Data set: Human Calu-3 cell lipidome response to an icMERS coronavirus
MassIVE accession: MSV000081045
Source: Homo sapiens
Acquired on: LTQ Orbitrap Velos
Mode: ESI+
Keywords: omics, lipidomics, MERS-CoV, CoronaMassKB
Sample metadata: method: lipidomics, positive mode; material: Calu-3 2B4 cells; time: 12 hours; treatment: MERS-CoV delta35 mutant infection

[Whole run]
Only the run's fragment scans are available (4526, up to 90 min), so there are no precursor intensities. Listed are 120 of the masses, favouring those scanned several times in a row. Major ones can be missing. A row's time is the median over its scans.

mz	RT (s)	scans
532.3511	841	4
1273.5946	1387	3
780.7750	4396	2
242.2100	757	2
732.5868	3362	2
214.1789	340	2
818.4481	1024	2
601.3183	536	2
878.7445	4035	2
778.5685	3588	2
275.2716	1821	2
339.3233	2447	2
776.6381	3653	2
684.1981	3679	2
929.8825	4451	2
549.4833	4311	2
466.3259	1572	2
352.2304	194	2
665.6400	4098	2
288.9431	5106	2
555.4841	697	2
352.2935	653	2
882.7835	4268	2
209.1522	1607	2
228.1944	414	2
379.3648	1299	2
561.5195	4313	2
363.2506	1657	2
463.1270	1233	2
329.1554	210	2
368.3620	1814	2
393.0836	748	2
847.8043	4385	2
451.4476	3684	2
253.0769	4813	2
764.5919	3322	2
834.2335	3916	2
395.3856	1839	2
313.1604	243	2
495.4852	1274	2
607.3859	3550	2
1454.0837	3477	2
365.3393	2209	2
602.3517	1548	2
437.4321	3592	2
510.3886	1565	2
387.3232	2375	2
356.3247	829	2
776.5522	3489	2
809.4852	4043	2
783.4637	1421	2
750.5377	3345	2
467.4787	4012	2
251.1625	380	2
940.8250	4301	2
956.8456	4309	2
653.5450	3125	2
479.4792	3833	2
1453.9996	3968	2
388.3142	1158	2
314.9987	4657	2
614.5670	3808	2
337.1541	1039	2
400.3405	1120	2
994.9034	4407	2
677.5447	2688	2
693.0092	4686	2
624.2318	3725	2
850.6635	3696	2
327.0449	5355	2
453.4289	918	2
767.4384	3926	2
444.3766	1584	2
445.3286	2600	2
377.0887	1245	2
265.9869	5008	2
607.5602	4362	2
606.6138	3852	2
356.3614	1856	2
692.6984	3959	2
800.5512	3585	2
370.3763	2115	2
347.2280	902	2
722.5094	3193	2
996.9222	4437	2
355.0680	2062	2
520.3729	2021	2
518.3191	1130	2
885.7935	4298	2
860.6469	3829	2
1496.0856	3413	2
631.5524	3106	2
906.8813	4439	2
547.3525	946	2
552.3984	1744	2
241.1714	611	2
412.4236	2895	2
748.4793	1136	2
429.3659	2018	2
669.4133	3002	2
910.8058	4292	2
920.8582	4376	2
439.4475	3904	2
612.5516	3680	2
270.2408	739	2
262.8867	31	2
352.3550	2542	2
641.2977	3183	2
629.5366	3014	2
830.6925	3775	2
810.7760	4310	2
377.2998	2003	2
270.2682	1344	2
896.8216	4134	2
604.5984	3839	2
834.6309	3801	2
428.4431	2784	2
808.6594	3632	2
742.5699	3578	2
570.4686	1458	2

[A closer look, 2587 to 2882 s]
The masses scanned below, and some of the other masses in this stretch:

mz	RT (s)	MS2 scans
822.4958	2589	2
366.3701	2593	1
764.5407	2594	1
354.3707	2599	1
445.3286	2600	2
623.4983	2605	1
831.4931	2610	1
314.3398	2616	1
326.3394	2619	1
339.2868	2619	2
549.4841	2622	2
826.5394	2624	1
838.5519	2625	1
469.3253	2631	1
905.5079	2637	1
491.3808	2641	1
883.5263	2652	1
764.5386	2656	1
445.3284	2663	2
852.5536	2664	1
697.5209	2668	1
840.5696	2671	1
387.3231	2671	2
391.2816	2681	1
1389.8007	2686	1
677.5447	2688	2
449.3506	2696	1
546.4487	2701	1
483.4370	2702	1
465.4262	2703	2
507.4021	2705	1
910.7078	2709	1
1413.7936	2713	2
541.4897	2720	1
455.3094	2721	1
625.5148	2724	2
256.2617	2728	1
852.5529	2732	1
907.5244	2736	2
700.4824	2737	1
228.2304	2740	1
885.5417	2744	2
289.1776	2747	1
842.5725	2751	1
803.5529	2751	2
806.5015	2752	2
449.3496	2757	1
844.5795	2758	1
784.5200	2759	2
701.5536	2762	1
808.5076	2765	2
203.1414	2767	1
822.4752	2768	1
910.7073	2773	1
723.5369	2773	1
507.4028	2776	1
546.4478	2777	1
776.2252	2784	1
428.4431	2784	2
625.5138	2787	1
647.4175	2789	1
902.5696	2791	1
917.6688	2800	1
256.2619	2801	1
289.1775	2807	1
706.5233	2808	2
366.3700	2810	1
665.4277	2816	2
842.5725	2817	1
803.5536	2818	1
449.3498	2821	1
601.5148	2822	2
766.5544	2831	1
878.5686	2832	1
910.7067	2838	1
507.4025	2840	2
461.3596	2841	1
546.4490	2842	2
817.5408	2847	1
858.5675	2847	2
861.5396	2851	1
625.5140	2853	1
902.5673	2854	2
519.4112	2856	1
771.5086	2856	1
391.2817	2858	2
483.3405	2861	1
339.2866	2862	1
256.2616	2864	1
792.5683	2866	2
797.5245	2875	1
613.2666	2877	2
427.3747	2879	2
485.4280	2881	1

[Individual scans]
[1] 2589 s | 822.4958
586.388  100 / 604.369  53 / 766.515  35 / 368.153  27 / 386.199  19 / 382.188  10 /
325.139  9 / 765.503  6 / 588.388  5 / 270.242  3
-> C48H69N3NaO7+; most likely C48H69N3O7 as [M+Na]+. No structure assigned. A better scan would help confirm this.
Peaks: 604.369: C34H51N3NaO5+; 588.388: C34H54NO7+; 586.388: C38H52NO4+; 382.188: C23H25N3NaO+; 325.139: C15H21N2O6+
Ranked candidates for C48H69N3O7 [M+Na]+: 0.05 CC(C)(C)c1cc(Cn2c(=O)n(Cc3cc(C(C)(C)C)c(O)c(C(C)(C)C)c3)c(=O)n(Cc3cc(C(C)(C)C)c(O)c(C(C)(C)CO)c3)c2=O)cc(C(C)(C)C)c1O (in silico); 0.03 CC(C)(C)c1cc(Cn2c(=O)n(Cc3cc(C(C)(C)C)c(O)c(C(C)(C)C)c3)c(=O)n(C(O)c3cc(C(C)(C)C)c(O)c(C(C)(C)C)c3)c2=O)cc(C(C)(C)C)c1O (in silico); 0.03 CC(C)(C)c1cc(Cn2c(=O)n(Cc3cc(C(C)(C)C)c(O)c(C(C)(C)C)c3)c(=O)n(Cc3cc(C(C)(C)C)c(O)c(C(C)(C)C)c3O)c2=O)cc(C(C)(C)C)c1O (in silico); 0.89 not listed

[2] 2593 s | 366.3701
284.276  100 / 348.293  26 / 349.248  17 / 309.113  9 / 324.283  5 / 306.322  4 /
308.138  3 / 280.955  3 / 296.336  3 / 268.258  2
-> Composition C24H48NO+; not identified further. A better scan would help confirm this.

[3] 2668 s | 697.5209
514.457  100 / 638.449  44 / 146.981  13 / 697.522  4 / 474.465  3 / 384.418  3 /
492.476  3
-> [M+Na]+ of SM 32:1;O2, C37H75N2O6P.
Peaks: 697.522: precursor; 638.449: C34H66NNaO6P+ (C3H9N lost); 514.457: C32H61NNaO2+; 146.981: C2H5NaO4P+

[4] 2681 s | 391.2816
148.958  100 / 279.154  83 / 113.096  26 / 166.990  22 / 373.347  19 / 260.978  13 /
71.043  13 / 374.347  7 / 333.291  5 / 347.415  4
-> C24H39O4+; most likely C24H38O4 as [M+H]+. No structure assigned. Much of the strong signal is not assigned to this ion.

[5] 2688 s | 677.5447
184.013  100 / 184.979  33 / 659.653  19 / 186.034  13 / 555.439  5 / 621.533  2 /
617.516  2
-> Reads as inorganic or metal-containing ion. A better scan would help confirm this.

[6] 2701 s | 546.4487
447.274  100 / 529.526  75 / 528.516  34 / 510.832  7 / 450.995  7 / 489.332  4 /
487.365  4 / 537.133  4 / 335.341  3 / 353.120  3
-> Composition C34H60NO4+; not identified further. A better scan would help confirm this. Much of the strong signal is not assigned to this ion.

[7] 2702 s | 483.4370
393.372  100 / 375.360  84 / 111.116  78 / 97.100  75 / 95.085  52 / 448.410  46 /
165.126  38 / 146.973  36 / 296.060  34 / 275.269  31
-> Ion formula probably C30H59O4+.
Peaks: 393.372: C26H49O2+ (C4H10O2 lost); 165.126: C11H17O+; 111.116: C8H15+; 97.100: C7H13+; 95.085: C7H11+

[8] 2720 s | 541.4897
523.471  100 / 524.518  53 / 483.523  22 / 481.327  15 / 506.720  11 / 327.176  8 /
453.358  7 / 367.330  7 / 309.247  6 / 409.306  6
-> Ion formula probably C32H65N2O4+. A better scan would help confirm this. Much of the strong signal is not assigned to this ion.

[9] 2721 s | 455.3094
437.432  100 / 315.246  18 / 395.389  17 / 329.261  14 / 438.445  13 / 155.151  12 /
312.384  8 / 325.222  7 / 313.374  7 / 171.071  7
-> Ion formula probably C27H44NaO4+. Another ion of the same compound would help confirm this.

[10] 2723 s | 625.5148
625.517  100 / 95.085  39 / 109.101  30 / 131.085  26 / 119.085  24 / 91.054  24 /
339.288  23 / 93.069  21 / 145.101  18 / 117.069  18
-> C41H69O4+; most likely C41H70O5 as [M+H-H2O]+. No structure assigned. Class: Glycerolipids.
Peaks: 625.517: precursor; 339.288: C21H39O3+; 145.101: C11H13+; 131.085: C10H11+; 119.085: C9H11+; 117.069: C9H9+; 109.101: C8H13+; 95.085: C7H11+; 93.069: C7H9+; 91.054: C7H7+

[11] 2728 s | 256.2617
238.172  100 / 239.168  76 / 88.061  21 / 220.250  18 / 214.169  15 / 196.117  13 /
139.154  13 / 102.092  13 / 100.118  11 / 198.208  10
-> Ion formula probably C16H34NO+. A better scan would help confirm this. Much of the strong signal is not assigned to this ion.

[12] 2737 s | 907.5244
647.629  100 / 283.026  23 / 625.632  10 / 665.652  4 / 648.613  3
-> Composition C47H81NaO13P+; not identified further. A better scan would help confirm this. Much of the strong signal is not assigned to this ion.

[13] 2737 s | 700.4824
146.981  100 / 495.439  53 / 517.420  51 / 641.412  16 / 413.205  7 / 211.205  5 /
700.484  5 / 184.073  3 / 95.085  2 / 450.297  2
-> Lipid PC 28:0 (C36H72NO8P, [M+Na]+), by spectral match. Class: phosphatidylcholine.
Peaks: 700.484: precursor; 517.420: C31H58NaO4+; 450.297: C22H45NO6P+; 413.205: C19H35NaO6P+; 211.205: C14H27O+; 146.981: C2H5NaO4P+; 95.085: C7H11+

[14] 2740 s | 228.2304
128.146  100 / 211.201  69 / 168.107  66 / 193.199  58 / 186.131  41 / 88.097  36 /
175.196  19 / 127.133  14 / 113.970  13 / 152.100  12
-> Ion formula probably C14H30NO+. Much of the strong signal is not assigned to this ion.

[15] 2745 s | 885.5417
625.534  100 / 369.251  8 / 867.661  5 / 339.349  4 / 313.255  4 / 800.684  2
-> A weak lead: PI 38:5, C47H81O13P, [M+H]+. A better scan would help confirm this.
Peaks: 625.534: C45H69O+

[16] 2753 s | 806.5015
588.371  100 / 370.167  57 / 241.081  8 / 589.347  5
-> Ion formula probably C48H69N3NaO6+. A better scan would help confirm this.

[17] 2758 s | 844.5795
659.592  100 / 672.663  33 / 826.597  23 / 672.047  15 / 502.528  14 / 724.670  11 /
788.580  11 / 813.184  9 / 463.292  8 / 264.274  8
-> Ion formula probably C49H83NO8P+.

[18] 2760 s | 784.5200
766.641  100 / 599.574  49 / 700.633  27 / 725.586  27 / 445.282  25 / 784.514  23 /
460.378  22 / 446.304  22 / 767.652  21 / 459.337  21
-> Ion formula probably C48H70N3O6+. Another ion of the same compound would help confirm this. Much of the strong signal is not assigned to this ion.

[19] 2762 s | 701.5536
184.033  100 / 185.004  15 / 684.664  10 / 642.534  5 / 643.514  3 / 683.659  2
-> Ion formula probably C39H78N2O6P+. A better scan would help confirm this. Much of the strong signal is not assigned to this ion.

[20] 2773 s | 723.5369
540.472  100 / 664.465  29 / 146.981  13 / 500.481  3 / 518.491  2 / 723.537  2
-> A weak lead: SM 34:2;O2, C39H77N2O6P, [M+Na]+.
Peaks: 723.537: precursor; 664.465: C36H68NNaO6P+ (C3H9N lost); 540.472: C34H63NNaO2+; 146.981: C2H5NaO4P+

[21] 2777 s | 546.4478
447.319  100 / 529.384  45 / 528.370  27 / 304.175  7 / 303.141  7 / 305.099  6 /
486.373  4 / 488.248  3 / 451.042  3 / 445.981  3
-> Ion formula probably C34H60NO4+. A better scan would help confirm this. Much of the strong signal is not assigned to this ion.

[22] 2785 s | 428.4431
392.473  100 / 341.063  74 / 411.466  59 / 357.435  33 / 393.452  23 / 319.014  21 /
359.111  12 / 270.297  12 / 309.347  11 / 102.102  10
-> Composition C27H58NO2+; not identified further. A better scan would help confirm this. Much of the strong signal is not assigned to this ion.

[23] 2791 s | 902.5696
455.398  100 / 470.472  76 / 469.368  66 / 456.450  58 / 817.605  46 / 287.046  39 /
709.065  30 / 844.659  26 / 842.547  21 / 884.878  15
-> Ion formula probably C47H85NO13P+.
Peaks: 470.472: C33H60N+; 469.368: C31H49O3+; 287.046: C15H12O4P+

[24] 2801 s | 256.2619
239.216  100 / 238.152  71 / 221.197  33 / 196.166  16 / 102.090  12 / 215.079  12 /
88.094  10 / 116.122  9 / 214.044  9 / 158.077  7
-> Ion formula probably C16H34NO+. A better scan would help confirm this. Much of the strong signal is not assigned to this ion.

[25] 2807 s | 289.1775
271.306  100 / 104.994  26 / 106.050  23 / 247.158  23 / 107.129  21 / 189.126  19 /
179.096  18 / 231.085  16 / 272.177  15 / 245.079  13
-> Ion formula probably C18H25O3+. Much of the strong signal is not assigned to this ion.

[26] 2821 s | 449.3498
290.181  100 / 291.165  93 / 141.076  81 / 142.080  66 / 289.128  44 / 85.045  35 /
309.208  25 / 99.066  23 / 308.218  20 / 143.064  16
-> By mass alone: 141.076 C5H9N4O+, 99.066 C3H7N4+.

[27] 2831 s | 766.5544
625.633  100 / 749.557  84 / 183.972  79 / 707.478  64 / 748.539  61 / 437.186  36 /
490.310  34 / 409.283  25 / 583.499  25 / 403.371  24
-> Ion formula probably C40H81NO10P+. A better scan would help confirm this.

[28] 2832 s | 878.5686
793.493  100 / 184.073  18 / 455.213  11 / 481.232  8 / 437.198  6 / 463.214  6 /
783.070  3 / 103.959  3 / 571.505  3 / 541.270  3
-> Ion formula probably C45H85NO13P+. Another ion of the same compound would help confirm this.

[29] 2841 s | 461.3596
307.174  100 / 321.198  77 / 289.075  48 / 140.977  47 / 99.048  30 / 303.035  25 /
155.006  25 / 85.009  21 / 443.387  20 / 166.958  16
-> Composition C29H49O4+; not identified further. A better scan would help confirm this. Much of the strong signal is not assigned to this ion.

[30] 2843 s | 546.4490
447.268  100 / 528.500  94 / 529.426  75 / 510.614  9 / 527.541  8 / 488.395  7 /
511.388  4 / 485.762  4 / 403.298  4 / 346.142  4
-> Ion formula probably C34H60NO4+. A better scan would help confirm this.

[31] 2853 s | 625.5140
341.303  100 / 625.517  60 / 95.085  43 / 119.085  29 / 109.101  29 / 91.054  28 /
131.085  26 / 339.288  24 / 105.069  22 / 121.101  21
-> Ion formula probably C41H69O4+.
Peaks: 625.517: precursor; 341.303: C21H41O3+; 339.288: C21H39O3+; 131.085: C10H11+; 121.101: C9H13+; 119.085: C9H11+; 109.101: C8H13+; 105.069: C8H9+; 95.085: C7H11+; 91.054: C7H7+

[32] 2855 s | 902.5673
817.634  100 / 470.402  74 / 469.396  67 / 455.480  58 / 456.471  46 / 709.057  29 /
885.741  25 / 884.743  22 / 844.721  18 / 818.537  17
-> Ion formula probably C47H85NO13P+. A better scan would help confirm this.

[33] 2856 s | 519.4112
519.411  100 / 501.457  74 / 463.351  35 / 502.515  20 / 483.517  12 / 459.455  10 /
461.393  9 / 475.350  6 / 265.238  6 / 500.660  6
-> Ion formula probably C31H55N2O4+. A better scan would help confirm this.

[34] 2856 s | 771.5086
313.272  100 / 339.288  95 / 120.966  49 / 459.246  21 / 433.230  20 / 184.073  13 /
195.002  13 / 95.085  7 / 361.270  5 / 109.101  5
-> Ion formula probably C40H77NaO10P+.
Peaks: 459.246: C21H41NaO7P+; 433.230: C19H39NaO7P+; 361.270: C21H38NaO3+; 339.288: C21H39O3+; 313.272: C19H37O3+; 195.002: C3H9NaO6P+; 109.101: C8H13+; 95.085: C7H11+

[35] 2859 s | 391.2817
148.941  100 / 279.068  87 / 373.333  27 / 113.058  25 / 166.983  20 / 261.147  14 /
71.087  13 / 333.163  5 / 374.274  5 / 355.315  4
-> Ion formula probably C24H39O4+. Much of the strong signal is not assigned to this ion.

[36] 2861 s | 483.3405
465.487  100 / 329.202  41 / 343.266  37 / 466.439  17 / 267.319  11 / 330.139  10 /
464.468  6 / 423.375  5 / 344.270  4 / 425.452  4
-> Composition C29H48NaO4+; not identified further. A better scan would help confirm this.

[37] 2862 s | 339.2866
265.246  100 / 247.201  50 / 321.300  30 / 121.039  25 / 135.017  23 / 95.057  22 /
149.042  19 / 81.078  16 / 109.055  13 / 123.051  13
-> Ion formula probably C21H39O3+. A better scan would help confirm this. Much of the strong signal is not assigned to this ion.

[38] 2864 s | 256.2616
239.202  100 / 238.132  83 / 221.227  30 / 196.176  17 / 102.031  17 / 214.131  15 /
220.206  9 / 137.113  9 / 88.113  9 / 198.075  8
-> Ion formula probably C16H34NO+. Much of the strong signal is not assigned to this ion.

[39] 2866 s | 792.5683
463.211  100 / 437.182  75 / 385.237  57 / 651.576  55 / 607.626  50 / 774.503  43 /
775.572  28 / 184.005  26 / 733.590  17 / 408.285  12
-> Ion formula probably C42H83NO10P+.

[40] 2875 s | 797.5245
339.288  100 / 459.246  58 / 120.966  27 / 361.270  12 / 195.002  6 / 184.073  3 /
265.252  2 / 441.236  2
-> Ion formula probably C42H79NaO10P+.
Peaks: 459.246: C21H41NaO7P+; 361.270: C21H38NaO3+; 339.288: C21H39O3+; 195.002: C3H9NaO6P+

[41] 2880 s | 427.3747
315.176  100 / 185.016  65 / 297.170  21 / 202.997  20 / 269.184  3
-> Composition C26H51O4+; not identified further. A better scan would help confirm this. Much of the strong signal is not assigned to this ion.

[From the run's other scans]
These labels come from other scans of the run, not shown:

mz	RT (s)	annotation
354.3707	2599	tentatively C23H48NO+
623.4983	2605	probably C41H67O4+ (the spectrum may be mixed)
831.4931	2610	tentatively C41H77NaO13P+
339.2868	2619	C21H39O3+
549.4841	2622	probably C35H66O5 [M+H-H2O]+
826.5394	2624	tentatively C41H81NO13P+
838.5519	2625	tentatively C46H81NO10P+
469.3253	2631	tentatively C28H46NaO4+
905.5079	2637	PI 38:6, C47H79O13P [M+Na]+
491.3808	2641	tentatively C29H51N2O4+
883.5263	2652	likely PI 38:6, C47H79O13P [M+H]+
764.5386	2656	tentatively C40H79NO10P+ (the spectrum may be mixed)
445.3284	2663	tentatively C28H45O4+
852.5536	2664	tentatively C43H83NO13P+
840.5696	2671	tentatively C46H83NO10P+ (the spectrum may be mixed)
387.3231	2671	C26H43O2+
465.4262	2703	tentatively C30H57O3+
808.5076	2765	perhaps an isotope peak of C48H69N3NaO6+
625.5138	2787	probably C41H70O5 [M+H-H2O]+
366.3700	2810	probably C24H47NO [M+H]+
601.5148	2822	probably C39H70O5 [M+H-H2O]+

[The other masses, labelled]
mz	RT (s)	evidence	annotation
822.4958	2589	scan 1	probably C48H69N3O7 [M+Na]+
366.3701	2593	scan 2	probably C24H48NO+
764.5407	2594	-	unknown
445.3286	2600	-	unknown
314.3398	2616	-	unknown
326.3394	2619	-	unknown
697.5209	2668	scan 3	SM 32:1;O2, C37H75N2O6P [M+Na]+
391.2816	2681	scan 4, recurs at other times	probably C24H38O4 [M+H]+ (the spectrum may be mixed) (perhaps background, or a peak's tail)
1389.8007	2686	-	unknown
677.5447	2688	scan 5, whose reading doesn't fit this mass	unknown
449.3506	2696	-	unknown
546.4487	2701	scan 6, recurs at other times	probably C34H60NO4+ (the spectrum may be mixed) (perhaps background, or a peak's tail)
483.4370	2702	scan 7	tentatively C30H59O4+
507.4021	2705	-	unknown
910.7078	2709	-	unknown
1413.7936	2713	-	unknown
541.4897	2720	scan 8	tentatively C32H65N2O4+ (the spectrum may be mixed)
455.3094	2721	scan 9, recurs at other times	tentatively C27H44NaO4+ (perhaps background, or a peak's tail)
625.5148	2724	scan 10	probably C41H70O5 [M+H-H2O]+
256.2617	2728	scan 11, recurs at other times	tentatively C16H34NO+ (the spectrum may be mixed) (perhaps background, or a peak's tail)
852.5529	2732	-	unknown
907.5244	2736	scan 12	probably C47H81NaO13P+ (the spectrum may be mixed)
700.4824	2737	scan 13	putatively PC 28:0, C36H72NO8P [M+Na]+
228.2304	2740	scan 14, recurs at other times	tentatively C14H30NO+ (the spectrum may be mixed) (perhaps background, or a peak's tail)
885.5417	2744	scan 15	tentatively PI 38:5, C47H81O13P [M+H]+
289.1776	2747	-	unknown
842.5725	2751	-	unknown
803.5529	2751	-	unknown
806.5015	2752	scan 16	tentatively C48H69N3NaO6+
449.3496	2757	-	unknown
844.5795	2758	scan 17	tentatively C49H83NO8P+
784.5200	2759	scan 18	tentatively C48H70N3O6+ (the spectrum may be mixed)
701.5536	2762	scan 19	tentatively C39H78N2O6P+ (the spectrum may be mixed)
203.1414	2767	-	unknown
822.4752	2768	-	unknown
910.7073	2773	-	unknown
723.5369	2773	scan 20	tentatively SM 34:2;O2, C39H77N2O6P [M+Na]+
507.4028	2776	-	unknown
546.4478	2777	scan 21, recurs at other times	tentatively C34H60NO4+ (the spectrum may be mixed) (perhaps background, or a peak's tail)
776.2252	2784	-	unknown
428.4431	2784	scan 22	probably C27H58NO2+ (the spectrum may be mixed)
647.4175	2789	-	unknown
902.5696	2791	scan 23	tentatively C47H85NO13P+
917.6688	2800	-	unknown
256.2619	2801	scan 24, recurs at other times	tentatively C16H34NO+ (the spectrum may be mixed) (perhaps background, or a peak's tail)
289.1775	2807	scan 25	tentatively C18H25O3+ (the spectrum may be mixed)
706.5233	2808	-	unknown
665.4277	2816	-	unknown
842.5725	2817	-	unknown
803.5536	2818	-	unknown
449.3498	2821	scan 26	unknown
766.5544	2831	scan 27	tentatively C40H81NO10P+
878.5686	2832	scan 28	tentatively C45H85NO13P+
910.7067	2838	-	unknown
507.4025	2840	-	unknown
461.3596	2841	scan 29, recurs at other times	probably C29H49O4+ (the spectrum may be mixed) (perhaps background, or a peak's tail)
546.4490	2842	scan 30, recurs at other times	tentatively C34H60NO4+ (perhaps background, or a peak's tail)
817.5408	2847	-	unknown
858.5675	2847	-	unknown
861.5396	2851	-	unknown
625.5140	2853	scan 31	tentatively C41H69O4+
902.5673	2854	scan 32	tentatively C47H85NO13P+
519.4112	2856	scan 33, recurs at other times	tentatively C31H55N2O4+ (perhaps background, or a peak's tail)
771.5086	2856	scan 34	tentatively C40H77NaO10P+
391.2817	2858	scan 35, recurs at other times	tentatively C24H39O4+ (the spectrum may be mixed) (perhaps background, or a peak's tail)
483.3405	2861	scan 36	probably C29H48NaO4+
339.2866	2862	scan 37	tentatively C21H39O3+ (the spectrum may be mixed)
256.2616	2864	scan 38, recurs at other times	tentatively C16H34NO+ (the spectrum may be mixed) (perhaps background, or a peak's tail)
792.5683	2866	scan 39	tentatively C42H83NO10P+
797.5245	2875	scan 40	tentatively C42H79NaO10P+
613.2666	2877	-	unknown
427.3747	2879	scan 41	probably C26H51O4+ (the spectrum may be mixed)
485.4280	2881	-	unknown